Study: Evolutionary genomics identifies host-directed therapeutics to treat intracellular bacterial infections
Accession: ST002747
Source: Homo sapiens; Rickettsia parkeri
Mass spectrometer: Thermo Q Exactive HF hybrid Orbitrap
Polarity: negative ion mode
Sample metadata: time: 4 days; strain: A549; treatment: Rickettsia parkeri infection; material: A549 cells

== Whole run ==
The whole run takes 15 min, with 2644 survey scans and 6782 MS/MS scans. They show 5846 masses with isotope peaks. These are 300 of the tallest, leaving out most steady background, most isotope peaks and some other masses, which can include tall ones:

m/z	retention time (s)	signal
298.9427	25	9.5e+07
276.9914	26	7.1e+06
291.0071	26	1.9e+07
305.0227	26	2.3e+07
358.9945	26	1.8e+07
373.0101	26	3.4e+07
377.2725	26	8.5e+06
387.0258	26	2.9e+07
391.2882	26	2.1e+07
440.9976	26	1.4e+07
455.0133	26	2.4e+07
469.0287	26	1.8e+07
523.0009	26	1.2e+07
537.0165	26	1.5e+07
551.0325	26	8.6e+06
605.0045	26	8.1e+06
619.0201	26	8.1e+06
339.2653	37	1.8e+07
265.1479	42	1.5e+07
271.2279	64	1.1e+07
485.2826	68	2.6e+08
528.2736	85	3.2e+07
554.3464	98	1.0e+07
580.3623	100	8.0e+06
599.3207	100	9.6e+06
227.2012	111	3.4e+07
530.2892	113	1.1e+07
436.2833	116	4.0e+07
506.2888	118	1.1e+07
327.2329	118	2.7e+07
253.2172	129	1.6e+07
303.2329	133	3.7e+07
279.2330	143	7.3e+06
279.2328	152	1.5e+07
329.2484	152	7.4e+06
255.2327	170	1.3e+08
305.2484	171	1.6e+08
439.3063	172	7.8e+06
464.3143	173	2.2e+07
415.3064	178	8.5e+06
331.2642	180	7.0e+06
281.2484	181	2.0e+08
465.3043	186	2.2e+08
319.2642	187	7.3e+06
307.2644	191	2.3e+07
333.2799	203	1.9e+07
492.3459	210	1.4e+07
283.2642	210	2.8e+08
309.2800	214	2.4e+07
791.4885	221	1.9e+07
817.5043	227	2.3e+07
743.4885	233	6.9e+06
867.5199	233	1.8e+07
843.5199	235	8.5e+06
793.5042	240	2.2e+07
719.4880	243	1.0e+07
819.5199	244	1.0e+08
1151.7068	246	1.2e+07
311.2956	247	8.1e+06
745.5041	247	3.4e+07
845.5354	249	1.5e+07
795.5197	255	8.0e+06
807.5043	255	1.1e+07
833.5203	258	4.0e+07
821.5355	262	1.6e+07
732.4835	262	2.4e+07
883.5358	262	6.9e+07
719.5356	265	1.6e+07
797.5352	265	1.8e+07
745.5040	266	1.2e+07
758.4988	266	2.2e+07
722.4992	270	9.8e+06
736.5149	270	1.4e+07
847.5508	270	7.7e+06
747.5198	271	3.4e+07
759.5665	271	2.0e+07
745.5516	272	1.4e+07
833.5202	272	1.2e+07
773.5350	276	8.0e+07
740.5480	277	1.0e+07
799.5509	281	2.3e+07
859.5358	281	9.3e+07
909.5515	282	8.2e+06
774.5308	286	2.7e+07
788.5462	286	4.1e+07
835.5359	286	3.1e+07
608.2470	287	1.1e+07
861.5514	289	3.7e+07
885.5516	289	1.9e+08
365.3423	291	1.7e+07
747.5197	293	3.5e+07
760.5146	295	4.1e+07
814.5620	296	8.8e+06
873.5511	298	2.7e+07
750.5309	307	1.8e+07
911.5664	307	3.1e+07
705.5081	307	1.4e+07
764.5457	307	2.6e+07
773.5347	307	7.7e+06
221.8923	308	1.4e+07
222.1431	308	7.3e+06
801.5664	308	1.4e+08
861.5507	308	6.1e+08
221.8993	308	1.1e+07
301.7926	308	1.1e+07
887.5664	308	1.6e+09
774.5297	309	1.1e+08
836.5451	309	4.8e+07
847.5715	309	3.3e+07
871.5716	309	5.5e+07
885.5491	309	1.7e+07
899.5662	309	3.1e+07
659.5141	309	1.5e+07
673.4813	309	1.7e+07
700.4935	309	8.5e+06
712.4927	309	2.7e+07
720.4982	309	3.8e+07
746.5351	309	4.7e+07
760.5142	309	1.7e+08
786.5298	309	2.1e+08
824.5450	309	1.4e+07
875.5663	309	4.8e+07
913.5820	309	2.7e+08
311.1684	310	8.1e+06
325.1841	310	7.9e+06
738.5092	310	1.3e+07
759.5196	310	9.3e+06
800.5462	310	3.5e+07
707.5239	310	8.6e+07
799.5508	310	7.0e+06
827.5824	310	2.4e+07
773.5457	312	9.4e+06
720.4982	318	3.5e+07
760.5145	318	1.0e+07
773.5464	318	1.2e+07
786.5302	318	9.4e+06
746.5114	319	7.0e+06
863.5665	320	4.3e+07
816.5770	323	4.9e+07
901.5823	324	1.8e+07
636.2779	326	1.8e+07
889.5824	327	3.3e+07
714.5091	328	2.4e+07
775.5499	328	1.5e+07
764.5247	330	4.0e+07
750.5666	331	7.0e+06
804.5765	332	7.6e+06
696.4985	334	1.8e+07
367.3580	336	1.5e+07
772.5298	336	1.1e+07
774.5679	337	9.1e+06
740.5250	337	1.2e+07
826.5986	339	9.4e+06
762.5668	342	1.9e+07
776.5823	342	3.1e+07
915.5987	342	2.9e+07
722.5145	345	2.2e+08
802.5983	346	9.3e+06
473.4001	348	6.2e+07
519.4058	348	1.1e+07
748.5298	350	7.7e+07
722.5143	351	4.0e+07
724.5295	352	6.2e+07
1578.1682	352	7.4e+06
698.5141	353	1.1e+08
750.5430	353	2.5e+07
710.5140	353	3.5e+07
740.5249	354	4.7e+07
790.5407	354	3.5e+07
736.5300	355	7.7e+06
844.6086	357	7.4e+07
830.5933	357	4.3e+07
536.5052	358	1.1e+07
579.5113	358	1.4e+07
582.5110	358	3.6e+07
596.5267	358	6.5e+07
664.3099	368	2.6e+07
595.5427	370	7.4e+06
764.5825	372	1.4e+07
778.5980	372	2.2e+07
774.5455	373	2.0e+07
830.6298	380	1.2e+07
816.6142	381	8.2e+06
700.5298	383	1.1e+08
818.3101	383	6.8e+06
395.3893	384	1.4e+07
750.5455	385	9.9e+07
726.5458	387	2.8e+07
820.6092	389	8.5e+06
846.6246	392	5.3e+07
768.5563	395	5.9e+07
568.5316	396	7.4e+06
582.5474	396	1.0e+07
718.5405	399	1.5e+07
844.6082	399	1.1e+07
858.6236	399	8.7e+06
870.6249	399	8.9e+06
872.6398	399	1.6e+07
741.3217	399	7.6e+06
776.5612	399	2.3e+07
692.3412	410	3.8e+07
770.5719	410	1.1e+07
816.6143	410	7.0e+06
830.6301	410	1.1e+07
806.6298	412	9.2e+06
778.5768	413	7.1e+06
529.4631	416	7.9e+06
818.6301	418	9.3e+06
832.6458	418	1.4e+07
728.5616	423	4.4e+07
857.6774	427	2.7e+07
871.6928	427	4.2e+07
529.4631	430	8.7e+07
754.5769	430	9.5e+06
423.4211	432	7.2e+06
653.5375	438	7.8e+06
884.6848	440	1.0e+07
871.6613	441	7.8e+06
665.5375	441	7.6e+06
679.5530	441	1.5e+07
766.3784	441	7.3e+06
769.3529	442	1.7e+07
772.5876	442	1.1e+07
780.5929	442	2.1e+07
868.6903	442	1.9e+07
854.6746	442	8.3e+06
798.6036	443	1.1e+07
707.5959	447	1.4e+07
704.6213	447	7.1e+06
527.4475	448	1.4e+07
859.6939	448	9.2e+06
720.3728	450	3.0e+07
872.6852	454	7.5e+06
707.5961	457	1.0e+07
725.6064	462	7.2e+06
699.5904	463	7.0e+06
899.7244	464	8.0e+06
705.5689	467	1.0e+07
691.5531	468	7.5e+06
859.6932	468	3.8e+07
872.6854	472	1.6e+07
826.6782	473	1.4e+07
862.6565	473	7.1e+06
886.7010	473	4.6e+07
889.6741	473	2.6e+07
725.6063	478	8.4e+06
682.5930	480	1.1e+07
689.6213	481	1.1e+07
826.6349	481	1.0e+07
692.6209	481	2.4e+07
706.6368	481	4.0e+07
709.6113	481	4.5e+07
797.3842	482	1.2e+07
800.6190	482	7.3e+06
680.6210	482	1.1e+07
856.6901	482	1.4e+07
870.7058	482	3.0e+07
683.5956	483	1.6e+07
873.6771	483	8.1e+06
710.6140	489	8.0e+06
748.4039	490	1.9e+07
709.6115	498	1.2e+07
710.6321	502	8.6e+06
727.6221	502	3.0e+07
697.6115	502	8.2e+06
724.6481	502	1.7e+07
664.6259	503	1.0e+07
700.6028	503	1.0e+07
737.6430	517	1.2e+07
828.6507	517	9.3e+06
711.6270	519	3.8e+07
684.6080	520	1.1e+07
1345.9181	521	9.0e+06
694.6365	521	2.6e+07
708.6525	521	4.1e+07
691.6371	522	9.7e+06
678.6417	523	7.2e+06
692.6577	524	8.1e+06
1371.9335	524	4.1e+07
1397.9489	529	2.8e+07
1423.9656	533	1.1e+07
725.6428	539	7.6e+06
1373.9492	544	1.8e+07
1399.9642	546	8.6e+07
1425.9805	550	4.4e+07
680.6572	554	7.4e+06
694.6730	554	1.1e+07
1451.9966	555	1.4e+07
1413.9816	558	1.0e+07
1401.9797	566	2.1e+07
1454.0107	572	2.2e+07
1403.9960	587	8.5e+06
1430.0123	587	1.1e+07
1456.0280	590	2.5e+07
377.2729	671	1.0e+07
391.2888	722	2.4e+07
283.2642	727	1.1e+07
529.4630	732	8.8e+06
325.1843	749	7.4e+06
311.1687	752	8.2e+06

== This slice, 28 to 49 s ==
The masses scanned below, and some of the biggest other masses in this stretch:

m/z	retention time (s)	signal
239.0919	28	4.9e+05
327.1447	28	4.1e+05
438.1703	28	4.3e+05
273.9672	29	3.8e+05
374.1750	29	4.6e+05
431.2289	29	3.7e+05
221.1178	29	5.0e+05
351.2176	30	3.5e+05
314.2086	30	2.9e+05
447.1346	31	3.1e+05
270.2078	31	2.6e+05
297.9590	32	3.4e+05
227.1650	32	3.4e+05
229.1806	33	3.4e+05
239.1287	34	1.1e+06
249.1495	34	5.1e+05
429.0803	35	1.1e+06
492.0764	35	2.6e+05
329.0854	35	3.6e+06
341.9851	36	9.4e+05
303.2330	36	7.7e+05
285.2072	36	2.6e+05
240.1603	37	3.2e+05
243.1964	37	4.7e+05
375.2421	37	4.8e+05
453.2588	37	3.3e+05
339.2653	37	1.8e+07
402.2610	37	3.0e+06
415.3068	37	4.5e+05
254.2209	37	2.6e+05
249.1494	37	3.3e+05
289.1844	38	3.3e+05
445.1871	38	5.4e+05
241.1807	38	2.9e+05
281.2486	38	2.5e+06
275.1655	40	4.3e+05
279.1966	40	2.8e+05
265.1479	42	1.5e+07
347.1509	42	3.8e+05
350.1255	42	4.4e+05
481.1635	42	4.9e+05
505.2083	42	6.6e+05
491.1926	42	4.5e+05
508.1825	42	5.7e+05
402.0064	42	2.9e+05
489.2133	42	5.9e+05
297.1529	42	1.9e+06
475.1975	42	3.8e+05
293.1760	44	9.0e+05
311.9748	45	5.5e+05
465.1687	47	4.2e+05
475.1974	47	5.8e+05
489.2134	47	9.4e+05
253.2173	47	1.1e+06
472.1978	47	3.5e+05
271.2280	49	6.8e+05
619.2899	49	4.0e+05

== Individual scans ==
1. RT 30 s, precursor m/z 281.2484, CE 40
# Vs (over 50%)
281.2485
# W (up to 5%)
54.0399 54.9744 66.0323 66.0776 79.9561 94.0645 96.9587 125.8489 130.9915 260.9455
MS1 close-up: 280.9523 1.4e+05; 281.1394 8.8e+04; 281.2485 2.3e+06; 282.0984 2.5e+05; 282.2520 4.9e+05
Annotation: Best ion formula, uncertain: C18H33O2-. This scan alone may not settle the call.

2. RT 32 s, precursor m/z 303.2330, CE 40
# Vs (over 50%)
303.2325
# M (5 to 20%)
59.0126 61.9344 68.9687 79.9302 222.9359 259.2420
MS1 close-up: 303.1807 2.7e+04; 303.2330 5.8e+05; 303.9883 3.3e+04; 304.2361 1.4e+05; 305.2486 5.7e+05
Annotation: Best ion formula, uncertain: C20H31O2-.

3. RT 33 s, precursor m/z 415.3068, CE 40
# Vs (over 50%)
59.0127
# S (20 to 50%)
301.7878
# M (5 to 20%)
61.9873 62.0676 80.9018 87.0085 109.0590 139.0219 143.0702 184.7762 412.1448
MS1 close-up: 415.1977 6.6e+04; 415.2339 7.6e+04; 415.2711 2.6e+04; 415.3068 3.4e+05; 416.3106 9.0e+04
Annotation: Best ion formula, uncertain: C23H43O6-. This scan alone may not settle the call.

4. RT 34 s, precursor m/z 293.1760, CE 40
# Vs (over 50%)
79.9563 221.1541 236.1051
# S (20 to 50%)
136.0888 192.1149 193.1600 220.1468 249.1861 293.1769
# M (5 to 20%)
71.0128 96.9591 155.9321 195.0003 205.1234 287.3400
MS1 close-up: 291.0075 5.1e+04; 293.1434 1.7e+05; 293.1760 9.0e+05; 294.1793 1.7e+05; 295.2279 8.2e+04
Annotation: Likely formula C17H26O4 ([M-H]-, ion C17H25O4-).
Peak formulas, by exact mass: m/z 293.1769 C17H25O4- (precursor); m/z 249.1861 C16H25O2- (CO2 lost); m/z 236.1051 C13H16O4-•; m/z 221.1541 C14H21O2- (C3H4O2 lost); m/z 220.1468 C14H20O2-•; m/z 205.1234 C13H17O2- (C4H8O2 lost); m/z 193.1600 C13H21O-; m/z 192.1149 C12H16O2-•; m/z 136.0888 C9H12O-•; m/z 71.0128 C3H3O2-

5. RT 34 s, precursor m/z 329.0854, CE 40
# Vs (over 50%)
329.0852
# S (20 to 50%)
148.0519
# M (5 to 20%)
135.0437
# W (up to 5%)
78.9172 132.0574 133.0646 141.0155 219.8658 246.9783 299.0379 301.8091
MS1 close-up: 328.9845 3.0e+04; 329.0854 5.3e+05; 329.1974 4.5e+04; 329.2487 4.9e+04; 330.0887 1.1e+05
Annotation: Formula candidates: C19H10FN4O-, score 0.20.

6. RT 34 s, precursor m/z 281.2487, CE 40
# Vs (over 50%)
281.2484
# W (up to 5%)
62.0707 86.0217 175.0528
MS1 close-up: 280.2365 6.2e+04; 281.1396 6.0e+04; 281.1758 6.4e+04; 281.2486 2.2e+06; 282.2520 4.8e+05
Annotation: Best ion formula, uncertain: C18H33O2-.

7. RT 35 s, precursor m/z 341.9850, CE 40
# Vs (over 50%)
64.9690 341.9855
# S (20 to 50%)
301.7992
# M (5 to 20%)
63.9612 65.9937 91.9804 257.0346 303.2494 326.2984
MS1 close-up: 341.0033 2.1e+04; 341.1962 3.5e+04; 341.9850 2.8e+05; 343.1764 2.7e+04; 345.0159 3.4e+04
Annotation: Reads as inorganic or metal-containing ion.

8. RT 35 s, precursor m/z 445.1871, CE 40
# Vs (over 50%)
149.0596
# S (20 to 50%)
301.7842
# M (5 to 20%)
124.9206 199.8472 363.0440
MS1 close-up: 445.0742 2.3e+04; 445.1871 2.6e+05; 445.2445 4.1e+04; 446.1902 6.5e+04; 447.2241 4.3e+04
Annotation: Composition C24H29O8-; not identified further.

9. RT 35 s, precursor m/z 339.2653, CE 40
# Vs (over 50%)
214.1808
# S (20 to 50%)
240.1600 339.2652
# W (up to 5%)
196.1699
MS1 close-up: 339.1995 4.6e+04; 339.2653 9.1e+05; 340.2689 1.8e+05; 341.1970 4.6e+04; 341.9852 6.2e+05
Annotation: Likely CUDA (internal standard), O=C(O)CCCCCCCCCCCNC(=O)NC1CCCCC1 or a close isomer (C19H36N2O3, [M-H]-).
Peak formulas, by exact mass: m/z 339.2652 C19H35N2O3- (precursor); m/z 240.1600 C13H22NO3- (C6H13N lost); m/z 214.1808 C12H24NO2-

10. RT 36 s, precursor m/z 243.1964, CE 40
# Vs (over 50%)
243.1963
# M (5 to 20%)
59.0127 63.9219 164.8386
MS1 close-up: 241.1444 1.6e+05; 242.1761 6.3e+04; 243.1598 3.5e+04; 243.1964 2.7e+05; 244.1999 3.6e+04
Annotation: Composition C14H27O3-; not identified further. This scan alone may not settle the call.

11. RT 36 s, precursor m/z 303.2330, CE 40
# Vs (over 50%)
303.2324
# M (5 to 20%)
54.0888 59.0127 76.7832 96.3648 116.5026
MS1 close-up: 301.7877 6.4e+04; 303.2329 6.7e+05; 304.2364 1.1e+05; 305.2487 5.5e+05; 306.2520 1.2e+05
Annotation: Composition C20H31O2-; not identified further. This scan alone may not settle the call.

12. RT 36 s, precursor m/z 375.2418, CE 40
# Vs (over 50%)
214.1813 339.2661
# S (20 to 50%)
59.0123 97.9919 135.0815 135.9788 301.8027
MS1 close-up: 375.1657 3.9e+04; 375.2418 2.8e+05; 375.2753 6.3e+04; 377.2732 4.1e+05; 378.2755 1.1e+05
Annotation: Appears at about the same time as scan 9, and together they fit one molecule, C19H36N2O3, as [M-H]- there and [M+Cl]- here. So this ion is probably C19H36ClN2O3-.

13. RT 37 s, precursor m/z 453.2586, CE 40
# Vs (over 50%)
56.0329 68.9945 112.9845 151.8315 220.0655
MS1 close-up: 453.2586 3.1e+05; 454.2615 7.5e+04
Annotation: Appears at about the same time as scan 9, and the two masses fit one molecule, C19H36N2O3, as [M-H]- there and [M+CF3COO]- here. So this ion is probably C21H36F3N2O5-.

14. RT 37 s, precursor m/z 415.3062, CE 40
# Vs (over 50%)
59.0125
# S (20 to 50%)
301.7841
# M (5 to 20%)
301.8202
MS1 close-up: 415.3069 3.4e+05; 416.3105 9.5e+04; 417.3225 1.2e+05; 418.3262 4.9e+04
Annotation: Best ion formula, uncertain: C23H43O6-. This scan alone may not settle the call.

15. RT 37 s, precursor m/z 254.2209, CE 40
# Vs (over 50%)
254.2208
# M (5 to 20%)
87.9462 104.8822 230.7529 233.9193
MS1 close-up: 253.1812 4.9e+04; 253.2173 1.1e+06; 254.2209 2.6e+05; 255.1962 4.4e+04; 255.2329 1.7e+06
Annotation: Best ion formula, uncertain: C16H29O2-. The selected precursor is its M+1 isotope peak.

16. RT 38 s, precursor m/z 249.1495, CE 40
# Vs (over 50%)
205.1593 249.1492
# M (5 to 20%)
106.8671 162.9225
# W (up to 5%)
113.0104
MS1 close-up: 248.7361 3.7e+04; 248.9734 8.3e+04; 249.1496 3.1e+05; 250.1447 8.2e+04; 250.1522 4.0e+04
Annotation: Composition C15H21O3-; not identified further. This scan alone may not settle the call.
Peak formulas, by exact mass: m/z 249.1492 C15H21O3- (precursor); m/z 205.1593 C14H21O- (CO2 lost)

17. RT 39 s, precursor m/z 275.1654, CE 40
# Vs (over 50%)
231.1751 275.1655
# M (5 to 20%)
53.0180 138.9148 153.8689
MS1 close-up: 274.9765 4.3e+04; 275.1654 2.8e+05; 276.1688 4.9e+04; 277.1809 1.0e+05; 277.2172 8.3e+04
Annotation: Likely formula C17H24O3 ([M-H]-, ion C17H23O3-).
Ranked candidates for C17H24O3 [M-H]-: 0.27 3,5-Di-tert-butyl-4-hydroxycinnamic acid, (E)-, CC(C)(C)c1cc(C=CC(=O)O)cc(C(C)(C)C)c1O; 0.73 not listed
Peak formulas, by exact mass: m/z 275.1655 C17H23O3- (precursor); m/z 231.1751 C16H23O- (CO2 lost)

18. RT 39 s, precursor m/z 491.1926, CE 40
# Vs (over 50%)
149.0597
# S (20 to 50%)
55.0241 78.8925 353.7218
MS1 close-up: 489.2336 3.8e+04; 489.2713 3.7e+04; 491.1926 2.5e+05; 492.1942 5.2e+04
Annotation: Best ion formula, uncertain: C25H31O10-. This ion alone may not settle the call.
Peak formulas, by exact mass: m/z 149.0597 C9H9O2-

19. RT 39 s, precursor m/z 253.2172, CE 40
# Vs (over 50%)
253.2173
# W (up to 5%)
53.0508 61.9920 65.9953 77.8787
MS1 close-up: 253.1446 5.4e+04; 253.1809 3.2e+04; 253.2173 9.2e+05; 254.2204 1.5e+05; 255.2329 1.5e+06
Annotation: Composition C16H29O2-; not identified further. This scan alone may not settle the call.

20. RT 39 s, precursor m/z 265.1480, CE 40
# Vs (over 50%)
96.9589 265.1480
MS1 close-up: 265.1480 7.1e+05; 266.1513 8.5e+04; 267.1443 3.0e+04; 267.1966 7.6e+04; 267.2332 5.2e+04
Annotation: Best ion formula, uncertain: C12H25O4S-.

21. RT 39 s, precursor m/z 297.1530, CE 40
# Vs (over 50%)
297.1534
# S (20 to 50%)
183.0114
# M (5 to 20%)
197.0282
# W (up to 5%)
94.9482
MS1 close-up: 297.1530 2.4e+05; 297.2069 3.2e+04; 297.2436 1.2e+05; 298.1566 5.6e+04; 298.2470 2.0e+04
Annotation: [M-H]- of C16H26O3S; a weak lead is C10-LAS, CCCCCCC(CCC)c1ccc(S(=O)(=O)O)cc1 or something close to it.
Ranked candidates for C16H26O3S [M-H]-: 0.25 C10-LAS, CCCCCCC(CCC)c1ccc(S(=O)(=O)O)cc1; 0.03 4-decan-3-ylbenzenesulfonic acid, CCCCCCCC(CC)c1ccc(S(=O)(=O)O)cc1; 0.72 not listed
Peak formulas, by exact mass: m/z 297.1534 C16H25O3S- (precursor); m/z 197.0282 C9H9O3S-; m/z 183.0114 C8H7O3S-

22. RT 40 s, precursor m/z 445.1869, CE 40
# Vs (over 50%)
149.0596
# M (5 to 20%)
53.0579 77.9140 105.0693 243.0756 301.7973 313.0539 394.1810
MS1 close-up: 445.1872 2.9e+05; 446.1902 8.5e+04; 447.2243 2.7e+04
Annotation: Best ion formula, uncertain: C24H29O8-.

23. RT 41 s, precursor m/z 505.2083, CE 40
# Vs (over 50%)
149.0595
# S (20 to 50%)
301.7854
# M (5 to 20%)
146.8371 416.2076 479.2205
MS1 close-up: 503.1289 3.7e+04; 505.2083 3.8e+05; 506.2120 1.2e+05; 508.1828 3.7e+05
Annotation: Elutes with scan 18, and together they fit one molecule, C24H30O8, as [M+HCOO]- there and [M+CH3COO]- here. So this ion is probably C26H33O10-.

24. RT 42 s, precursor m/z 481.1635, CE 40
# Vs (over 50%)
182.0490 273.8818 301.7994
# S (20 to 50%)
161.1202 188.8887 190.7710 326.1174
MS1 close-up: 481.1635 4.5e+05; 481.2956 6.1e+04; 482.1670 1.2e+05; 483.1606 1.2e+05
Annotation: Appears at about the same time as scan 18, and the two masses fit one molecule, C24H30O8, as [M+HCOO]- there and [M+Cl]- here. The ion is then C24H30ClO8-.

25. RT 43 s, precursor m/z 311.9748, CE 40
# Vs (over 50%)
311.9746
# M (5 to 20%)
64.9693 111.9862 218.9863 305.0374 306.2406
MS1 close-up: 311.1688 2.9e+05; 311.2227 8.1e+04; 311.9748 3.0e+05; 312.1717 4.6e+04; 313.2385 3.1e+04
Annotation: Reads as inorganic or metal-containing ion.

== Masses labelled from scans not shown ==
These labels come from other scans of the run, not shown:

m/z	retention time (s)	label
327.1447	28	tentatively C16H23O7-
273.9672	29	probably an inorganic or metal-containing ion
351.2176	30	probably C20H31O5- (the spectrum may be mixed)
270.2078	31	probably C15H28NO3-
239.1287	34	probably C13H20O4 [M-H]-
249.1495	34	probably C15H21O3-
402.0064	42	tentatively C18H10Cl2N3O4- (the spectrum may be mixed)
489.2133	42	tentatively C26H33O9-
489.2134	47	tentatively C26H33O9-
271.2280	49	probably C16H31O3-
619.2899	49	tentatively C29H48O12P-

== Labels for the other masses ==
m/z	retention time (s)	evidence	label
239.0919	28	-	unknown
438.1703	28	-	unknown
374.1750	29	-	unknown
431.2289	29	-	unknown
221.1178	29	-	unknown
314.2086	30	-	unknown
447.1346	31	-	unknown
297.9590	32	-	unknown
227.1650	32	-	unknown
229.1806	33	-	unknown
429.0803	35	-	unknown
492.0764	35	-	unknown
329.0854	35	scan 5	unknown
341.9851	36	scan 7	probably an inorganic or metal-containing ion
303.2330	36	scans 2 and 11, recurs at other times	tentatively C20H31O2- (perhaps background, or a peak's tail)
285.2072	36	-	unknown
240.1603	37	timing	probably an in-source fragment of the molecule that gives 339.2653 (likely CUDA (internal standard) or an isomer), often an added standard
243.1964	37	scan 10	probably C14H27O3-
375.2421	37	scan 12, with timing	probably [M+Cl]- of the molecule that gives 339.2653 (likely CUDA (internal standard) or an isomer), often an added standard
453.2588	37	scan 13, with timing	probably [M+CF3COO]- of the molecule that gives 339.2653 (likely CUDA (internal standard) or an isomer), often an added standard
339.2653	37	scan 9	likely CUDA (internal standard) or an isomer, C19H36N2O3 [M-H]-, often an added standard
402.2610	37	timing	probably [M+NO3]- of the molecule that gives 339.2653 (likely CUDA (internal standard) or an isomer), often an added standard
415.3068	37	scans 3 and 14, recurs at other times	tentatively C23H43O6- (perhaps background, or a peak's tail)
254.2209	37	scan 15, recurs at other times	perhaps an isotope peak of C16H29O2- (perhaps background, or a peak's tail)
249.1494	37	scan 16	probably C15H21O3-
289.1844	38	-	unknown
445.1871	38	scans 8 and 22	probably C24H29O8-
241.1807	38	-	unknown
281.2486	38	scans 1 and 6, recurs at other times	tentatively C18H33O2- (perhaps background, or a peak's tail)
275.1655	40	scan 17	probably C17H24O3 [M-H]-
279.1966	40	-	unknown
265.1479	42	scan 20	tentatively C12H25O4S-
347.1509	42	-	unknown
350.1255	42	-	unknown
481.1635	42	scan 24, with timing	probably [M+Cl]- of the molecule that gives 505.2083 (tentatively C24H30O8)
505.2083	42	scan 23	tentatively C26H33O10-, which with 491.1926, 481.1635 and 508.1825 fits [M+CH3COO]- of C24H30O8
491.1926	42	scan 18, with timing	probably [M+HCOO]- of the molecule that gives 505.2083 (tentatively C24H30O8)
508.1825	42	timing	probably [M+NO3]- of the molecule that gives 505.2083 (tentatively C24H30O8)
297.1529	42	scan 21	tentatively C10-LAS or an isomer, C16H26O3S [M-H]-, usually a lab contaminant
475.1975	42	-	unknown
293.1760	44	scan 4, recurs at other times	probably C17H26O4 [M-H]- (perhaps background, or a peak's tail)
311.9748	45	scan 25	probably an inorganic or metal-containing ion
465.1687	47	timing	probably [M+Cl]- of the molecule that gives 489.2134 (tentatively C24H30O7)
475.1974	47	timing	probably [M+HCOO]- of the molecule that gives 489.2134 (tentatively C24H30O7)
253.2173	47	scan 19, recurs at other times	probably C16H29O2- (perhaps background, or a peak's tail)
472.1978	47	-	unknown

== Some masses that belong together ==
- At 37 s, 5 masses probably come from one molecule, likely CUDA (internal standard) or an isomer (C19H36N2O3), often an added standard: 339.2653 [M-H]-, 375.2421 [M+Cl]-, 402.2610 [M+NO3]-, 453.2588 [M+CF3COO]- and 240.1603 fragment.
- At 42 s, 4 masses probably come from one molecule, C24H30O8: 505.2083 [M+CH3COO]-, 491.1926 [M+HCOO]-, 481.1635 [M+Cl]- and 508.1825 [M+NO3]-.
- At 47 s, 3 masses probably come from one molecule, C24H30O7: 489.2134 [M+CH3COO]-, 475.1974 [M+HCOO]- and 465.1687 [M+Cl]-.